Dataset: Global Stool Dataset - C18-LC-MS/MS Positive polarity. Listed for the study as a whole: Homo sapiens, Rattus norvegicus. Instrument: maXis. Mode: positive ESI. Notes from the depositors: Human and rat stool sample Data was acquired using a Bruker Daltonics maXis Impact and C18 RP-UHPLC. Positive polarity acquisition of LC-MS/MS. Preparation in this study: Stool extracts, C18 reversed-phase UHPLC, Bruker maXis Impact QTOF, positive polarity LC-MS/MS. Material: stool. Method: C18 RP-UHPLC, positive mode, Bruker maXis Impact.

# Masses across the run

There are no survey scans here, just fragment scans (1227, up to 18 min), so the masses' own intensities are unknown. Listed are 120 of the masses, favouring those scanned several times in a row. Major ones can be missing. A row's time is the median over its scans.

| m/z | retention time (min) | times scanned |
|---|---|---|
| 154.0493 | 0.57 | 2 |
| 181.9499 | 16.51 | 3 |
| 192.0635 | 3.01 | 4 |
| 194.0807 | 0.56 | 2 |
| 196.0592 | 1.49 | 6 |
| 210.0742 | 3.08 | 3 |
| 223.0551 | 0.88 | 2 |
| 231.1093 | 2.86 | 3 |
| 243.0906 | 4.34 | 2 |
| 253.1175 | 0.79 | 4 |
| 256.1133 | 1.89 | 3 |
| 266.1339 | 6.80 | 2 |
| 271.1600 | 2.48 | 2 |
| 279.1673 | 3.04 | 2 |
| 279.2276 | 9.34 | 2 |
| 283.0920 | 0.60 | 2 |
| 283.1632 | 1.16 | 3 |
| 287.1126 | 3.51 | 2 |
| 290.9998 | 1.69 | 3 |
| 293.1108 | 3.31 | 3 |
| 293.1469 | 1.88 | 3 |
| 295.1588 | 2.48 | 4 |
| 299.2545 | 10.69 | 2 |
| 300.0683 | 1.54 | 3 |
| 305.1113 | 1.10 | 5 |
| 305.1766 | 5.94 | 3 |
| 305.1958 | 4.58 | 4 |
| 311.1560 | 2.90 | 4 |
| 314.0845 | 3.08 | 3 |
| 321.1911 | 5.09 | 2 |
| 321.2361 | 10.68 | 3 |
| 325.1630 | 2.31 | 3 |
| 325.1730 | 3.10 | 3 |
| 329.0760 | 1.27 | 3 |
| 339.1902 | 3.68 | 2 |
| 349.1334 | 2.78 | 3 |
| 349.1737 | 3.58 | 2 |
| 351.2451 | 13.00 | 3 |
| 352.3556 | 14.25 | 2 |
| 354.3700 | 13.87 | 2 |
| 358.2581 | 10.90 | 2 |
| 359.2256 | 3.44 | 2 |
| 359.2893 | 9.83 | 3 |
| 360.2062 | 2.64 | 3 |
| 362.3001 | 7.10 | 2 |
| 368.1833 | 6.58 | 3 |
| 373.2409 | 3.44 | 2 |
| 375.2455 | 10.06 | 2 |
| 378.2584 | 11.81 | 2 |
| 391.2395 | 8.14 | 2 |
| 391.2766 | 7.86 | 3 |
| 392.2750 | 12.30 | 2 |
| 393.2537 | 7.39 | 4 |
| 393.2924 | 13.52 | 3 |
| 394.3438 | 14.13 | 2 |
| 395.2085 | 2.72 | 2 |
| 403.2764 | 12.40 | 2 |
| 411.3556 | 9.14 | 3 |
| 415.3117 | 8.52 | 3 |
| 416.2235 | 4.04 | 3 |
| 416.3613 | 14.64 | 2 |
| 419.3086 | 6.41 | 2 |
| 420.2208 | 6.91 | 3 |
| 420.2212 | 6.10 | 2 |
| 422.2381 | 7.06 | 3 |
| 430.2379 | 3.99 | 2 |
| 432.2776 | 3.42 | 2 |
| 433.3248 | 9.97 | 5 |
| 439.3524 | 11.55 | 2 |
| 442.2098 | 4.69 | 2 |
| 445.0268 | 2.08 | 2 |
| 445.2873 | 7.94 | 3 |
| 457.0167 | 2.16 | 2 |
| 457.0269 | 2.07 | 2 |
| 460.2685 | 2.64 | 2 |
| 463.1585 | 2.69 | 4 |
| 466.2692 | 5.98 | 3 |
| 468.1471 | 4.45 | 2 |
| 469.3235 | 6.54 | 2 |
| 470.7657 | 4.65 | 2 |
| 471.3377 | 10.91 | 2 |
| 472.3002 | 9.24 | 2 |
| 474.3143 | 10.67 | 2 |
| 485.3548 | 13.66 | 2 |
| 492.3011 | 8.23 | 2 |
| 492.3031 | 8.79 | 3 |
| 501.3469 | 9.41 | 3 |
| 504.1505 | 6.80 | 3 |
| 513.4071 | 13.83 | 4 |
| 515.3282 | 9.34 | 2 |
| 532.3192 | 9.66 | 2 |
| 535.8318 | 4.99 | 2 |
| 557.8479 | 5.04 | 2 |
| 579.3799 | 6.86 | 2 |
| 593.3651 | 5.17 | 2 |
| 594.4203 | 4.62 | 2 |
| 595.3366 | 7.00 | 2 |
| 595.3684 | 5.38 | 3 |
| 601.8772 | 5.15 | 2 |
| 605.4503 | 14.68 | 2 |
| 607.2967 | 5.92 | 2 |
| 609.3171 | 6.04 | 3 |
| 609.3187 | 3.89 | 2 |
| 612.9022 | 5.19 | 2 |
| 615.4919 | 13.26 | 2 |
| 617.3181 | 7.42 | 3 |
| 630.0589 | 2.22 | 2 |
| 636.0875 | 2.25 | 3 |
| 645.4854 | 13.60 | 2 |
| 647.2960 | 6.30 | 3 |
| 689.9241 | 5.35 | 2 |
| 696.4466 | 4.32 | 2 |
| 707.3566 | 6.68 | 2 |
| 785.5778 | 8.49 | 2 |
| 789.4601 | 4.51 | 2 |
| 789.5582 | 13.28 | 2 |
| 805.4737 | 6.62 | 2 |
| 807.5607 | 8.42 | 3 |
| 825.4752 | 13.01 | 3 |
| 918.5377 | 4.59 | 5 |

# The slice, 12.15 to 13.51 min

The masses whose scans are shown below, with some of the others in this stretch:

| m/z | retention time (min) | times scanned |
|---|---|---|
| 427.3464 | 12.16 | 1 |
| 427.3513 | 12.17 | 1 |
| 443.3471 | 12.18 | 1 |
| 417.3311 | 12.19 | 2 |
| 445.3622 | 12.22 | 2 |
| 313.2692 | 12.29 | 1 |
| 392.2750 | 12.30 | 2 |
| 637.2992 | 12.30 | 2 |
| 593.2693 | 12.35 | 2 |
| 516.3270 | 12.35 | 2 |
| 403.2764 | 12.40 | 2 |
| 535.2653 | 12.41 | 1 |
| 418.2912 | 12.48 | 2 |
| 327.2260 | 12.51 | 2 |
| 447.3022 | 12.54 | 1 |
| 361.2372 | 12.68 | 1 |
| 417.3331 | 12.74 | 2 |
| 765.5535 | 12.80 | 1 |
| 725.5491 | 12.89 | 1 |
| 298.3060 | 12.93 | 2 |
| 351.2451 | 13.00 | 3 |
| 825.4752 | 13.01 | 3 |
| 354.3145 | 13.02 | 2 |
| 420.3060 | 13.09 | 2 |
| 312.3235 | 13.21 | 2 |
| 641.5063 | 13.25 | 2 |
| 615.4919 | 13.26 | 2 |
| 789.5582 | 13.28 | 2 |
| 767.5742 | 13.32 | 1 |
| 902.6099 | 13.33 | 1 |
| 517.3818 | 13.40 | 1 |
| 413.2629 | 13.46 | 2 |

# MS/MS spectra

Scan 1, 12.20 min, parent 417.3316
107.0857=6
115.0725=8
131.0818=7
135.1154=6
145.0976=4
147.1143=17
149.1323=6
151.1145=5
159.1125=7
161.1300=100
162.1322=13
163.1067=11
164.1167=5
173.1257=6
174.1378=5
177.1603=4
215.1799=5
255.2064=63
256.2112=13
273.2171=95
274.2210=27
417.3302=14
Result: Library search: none. No confident formula. By mass alone: 163.1067 C6H15N2O3+, 149.1323 C11H17+, 107.0857 C8H11+.

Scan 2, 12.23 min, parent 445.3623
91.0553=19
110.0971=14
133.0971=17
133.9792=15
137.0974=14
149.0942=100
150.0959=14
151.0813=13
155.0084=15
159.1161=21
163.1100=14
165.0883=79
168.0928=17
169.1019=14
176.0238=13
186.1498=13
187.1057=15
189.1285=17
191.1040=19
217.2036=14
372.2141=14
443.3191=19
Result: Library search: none. No confident formula. By mass alone: 169.1019 C13H13+, 159.1161 C12H15+, 110.0971 C7H12N+.

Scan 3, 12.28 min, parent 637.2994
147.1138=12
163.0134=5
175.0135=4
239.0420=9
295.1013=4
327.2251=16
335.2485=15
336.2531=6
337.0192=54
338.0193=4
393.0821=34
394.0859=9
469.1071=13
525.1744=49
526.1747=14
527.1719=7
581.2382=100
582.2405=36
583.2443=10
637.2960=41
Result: Best ion formula, uncertain: C33H51O8P2+. (p = 0.58).
Peak formulas, by exact mass: 239.0420 = C4H17O7P2+ | 393.0821 = C15H23O8P2+ | 525.1744 = C25H35O8P2+ loss of C8H16 | 581.2382 = C29H43O8P2+ loss of C4H8
Ranked candidates for C33H50O8P2 [M+H]+: CC(C)(C)c1ccc(OP2(=O)OCC3(CO2)COP(=O)(Oc2ccc(C(C)(C)C)cc2C(C)(C)C)OC3)c(C(C)(C)C)c1 (0.47) | other (0.53)

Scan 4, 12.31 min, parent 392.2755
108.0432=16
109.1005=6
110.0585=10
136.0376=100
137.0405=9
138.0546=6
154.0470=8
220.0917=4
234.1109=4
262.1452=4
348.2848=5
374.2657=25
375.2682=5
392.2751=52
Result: Likely 5-(hexadecanoylamino)-2-hydroxybenzoic acid, CCCCCCCCCCCCCCCC(=O)Nc1ccc(O)c(C(=O)O)c1 or a close isomer (C23H37NO4, [M+H]+). (p = 0.73).
Peak formulas, by exact mass: 108.0432 = C6H6NO+ | 109.1005 = C8H13+ | 110.0585 = C6H8NO+ | 136.0376 = C7H6NO2+ | 138.0546 = C7H8NO2+ | 234.1109 = C13H16NO3+ loss of C10H22O | 262.1452 = C15H20NO3+ loss of C8H18O | 374.2657 = C23H36NO3+ loss of H2O | 392.2751 = C23H38NO4+ precursor

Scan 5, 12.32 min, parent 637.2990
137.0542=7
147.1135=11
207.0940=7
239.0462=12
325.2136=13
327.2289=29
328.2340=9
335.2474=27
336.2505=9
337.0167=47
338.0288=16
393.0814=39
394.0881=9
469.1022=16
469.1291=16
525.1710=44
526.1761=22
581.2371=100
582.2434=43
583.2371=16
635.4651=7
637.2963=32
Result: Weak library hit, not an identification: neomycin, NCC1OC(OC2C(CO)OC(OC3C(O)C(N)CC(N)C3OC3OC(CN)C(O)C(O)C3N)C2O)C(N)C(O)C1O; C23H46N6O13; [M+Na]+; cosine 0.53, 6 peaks. No confident formula. Losses from the precursor: C4H8 to 581.2371.

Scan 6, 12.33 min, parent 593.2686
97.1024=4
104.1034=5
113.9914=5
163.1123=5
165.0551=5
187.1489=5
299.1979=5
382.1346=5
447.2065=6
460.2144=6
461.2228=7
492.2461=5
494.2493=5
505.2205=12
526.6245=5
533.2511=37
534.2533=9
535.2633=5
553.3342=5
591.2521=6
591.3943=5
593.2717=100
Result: Best ion formula, uncertain: C32H42NaO9+. A better scan would help confirm this.

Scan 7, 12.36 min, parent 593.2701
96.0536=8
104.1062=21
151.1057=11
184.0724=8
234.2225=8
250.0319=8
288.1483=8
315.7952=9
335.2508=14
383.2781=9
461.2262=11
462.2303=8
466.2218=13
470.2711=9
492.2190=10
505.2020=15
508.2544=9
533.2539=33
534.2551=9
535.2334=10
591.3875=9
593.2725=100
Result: Best ion formula, uncertain: C32H42NaO9+. A better scan would help confirm this.

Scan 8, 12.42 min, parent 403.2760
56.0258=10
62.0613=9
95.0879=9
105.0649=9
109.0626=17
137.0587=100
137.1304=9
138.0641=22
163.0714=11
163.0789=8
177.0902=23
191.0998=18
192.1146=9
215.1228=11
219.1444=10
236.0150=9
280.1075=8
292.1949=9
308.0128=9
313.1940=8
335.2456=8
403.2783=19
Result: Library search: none. No confident formula. By mass alone: 105.0649 C3H9N2O2+.

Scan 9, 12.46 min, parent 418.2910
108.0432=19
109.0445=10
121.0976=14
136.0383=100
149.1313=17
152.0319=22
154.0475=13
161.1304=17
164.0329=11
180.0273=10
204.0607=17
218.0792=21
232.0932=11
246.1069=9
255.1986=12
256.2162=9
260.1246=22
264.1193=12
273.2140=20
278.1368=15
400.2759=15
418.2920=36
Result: Best ion formula, uncertain: C25H40NO4+. A better scan would help confirm this. (p = 0.84).
Peak formulas, by exact mass: 108.0432 = C6H6NO+ | 136.0383 = C7H6NO2+ | 149.1313 = C11H17+ | 164.0329 = C8H6NO3+ | 180.0273 = C8H6NO4+ | 218.0792 = C12H12NO3+ | 278.1368 = C15H20NO4+ loss of C10H20 | 418.2920 = C25H40NO4+ precursor

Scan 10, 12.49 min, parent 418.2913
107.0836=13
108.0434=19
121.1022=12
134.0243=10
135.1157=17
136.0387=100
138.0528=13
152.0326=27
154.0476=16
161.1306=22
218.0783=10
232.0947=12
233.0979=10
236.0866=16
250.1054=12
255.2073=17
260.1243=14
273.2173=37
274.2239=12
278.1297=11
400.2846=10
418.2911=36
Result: Best ion formula, uncertain: C25H40NO4+. A better scan would help confirm this. (p = 0.84).
Peak formulas, by exact mass: 108.0434 = C6H6NO+ | 121.1022 = C9H13+ | 134.0243 = C7H4NO2+ | 135.1157 = C10H15+ | 136.0387 = C7H6NO2+ | 152.0326 = C7H6NO3+ | 232.0947 = C13H14NO3+ loss of C12H26O | 250.1054 = C13H16NO4+ loss of C12H24 | 400.2846 = C25H38NO3+ loss of H2O | 418.2911 = C25H40NO4+ precursor

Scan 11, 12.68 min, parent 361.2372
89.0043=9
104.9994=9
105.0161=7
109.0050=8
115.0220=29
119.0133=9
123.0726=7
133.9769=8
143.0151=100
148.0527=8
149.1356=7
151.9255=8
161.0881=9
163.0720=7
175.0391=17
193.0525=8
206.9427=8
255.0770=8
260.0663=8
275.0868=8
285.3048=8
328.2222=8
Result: Best ion formula, uncertain: C22H33O4+. Much of the strong signal is not assigned to this ion.

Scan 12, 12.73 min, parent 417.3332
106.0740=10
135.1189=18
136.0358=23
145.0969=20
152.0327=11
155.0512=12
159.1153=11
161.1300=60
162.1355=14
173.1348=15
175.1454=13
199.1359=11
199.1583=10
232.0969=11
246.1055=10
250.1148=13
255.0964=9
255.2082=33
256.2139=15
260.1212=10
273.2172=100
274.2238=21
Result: Best ion formula, uncertain: C27H45O3+. Much of the strong signal is not assigned to this ion.

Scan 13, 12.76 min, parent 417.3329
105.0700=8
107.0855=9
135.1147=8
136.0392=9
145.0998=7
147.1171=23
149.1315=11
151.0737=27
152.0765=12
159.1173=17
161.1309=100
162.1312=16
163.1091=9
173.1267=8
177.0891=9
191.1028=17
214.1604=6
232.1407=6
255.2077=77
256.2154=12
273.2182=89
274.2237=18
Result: Ion formula C27H45O3+; adduct and structure open. A better scan would help confirm this. Much of the strong signal is not assigned to this ion.

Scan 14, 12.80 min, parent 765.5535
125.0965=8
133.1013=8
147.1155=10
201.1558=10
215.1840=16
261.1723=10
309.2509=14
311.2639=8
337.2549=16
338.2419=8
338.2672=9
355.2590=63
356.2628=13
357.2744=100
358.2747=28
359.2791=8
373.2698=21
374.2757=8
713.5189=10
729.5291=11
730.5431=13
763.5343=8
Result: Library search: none. No confident formula. Losses from the precursor: 2 H2O to 729.5291. By mass alone: 133.1013 C10H13+.

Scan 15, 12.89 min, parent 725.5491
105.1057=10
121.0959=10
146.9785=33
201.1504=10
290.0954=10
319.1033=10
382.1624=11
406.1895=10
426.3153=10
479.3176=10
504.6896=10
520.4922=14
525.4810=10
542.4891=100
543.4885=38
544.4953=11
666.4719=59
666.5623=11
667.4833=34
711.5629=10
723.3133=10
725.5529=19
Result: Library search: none. No confident formula. Losses from the precursor: C3H9N to 666.4719. By mass alone: 121.0959 C4H13N2O2+.

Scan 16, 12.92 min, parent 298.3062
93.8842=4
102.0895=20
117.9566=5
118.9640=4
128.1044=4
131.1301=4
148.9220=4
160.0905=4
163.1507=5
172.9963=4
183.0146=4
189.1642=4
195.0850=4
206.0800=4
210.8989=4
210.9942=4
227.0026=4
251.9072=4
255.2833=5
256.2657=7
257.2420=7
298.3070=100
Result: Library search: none. No confident formula.

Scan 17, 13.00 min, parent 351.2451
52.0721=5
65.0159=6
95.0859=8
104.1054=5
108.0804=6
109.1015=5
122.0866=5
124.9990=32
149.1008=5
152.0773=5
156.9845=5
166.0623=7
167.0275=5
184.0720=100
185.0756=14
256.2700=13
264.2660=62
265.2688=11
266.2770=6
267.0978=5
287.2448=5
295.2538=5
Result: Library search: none. No confident formula. By mass alone: 108.0804 C7H10N+, 95.0859 C7H11+.

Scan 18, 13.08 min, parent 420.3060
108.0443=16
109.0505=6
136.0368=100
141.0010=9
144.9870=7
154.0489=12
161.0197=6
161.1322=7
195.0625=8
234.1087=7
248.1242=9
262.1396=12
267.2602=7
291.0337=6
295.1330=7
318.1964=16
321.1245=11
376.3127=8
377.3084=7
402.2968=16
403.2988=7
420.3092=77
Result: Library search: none. No confident formula. Losses from the precursor: H2O to 402.2968. By mass alone: 161.1322 C12H17+.

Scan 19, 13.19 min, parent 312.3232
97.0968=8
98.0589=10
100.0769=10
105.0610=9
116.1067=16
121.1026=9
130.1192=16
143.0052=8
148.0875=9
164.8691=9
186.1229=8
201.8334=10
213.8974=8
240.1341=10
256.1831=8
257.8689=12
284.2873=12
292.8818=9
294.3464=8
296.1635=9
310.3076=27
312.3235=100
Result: Best ion formula, uncertain: C20H42NO+. A better scan would help confirm this.

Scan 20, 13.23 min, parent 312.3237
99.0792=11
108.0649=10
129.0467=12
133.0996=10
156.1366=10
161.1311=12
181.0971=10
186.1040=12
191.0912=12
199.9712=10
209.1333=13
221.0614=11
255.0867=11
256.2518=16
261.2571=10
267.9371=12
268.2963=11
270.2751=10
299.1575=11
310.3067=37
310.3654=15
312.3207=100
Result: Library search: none. No confident formula. Losses from the precursor: C3H6 to 270.2751. By mass alone: 108.0649 C3H10NO3+.

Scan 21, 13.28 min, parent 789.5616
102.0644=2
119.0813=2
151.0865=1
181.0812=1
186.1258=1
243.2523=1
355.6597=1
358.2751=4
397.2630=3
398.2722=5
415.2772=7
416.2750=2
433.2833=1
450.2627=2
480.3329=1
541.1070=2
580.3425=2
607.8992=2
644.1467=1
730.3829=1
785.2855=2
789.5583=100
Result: Best ion formula, uncertain: C48H78NaO7+. A better scan would help confirm this.

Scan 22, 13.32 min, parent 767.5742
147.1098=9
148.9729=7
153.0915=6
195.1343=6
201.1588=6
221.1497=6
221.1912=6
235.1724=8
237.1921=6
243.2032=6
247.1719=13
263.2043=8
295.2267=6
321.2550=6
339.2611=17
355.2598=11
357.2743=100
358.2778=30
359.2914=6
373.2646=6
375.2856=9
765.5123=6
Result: Ion formula C48H79O7+; adduct and structure open. A better scan would help confirm this. Much of the strong signal is not assigned to this ion.

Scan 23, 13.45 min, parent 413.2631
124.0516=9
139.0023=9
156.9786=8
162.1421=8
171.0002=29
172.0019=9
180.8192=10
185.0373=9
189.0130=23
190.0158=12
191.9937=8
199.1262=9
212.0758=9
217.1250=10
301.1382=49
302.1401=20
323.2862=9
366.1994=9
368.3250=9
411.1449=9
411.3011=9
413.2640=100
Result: Ion formula C24H38NaO4+; adduct and structure open. A better scan would help confirm this.

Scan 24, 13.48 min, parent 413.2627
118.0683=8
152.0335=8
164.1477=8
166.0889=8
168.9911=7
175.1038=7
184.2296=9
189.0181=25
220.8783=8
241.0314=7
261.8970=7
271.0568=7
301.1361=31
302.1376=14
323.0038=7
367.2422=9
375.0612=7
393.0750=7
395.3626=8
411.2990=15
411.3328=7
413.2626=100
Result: Best ion formula, uncertain: C24H38NaO4+. A better scan would help confirm this.

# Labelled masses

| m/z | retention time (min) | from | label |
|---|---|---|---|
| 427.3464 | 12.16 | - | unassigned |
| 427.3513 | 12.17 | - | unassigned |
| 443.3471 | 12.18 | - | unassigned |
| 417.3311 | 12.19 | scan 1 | unassigned |
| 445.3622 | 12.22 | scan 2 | unassigned |
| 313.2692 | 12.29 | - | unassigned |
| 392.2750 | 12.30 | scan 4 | likely 5-(hexadecanoylamino)-2-hydroxybenzoic acid or an isomer, C23H37NO4 [M+H]+ |
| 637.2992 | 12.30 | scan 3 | tentatively C33H51O8P2+ |
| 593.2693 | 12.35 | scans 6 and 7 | tentatively C32H42NaO9+ |
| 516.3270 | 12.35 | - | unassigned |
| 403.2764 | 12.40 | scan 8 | unassigned |
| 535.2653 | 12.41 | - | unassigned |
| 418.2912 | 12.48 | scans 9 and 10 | tentatively C25H40NO4+ |
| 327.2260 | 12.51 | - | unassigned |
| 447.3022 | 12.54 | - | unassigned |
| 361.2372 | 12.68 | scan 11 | tentatively C22H33O4+ (the spectrum may be mixed) |
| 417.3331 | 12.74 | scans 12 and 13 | tentatively C27H45O3+ (the spectrum may be mixed) |
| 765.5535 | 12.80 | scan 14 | unassigned |
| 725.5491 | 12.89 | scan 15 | unassigned |
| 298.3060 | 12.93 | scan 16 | unassigned |
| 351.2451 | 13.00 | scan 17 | unassigned |
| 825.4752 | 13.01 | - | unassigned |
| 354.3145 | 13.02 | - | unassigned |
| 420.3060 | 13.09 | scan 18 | unassigned |
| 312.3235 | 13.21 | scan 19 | tentatively C20H42NO+ |
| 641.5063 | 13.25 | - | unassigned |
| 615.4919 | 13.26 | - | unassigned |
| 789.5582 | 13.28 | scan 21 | tentatively C48H78NaO7+ |
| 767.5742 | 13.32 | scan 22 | probably C48H79O7+ (the spectrum may be mixed) |
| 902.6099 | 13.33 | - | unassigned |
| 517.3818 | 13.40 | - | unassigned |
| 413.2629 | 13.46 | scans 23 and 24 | probably C24H38NaO4+ |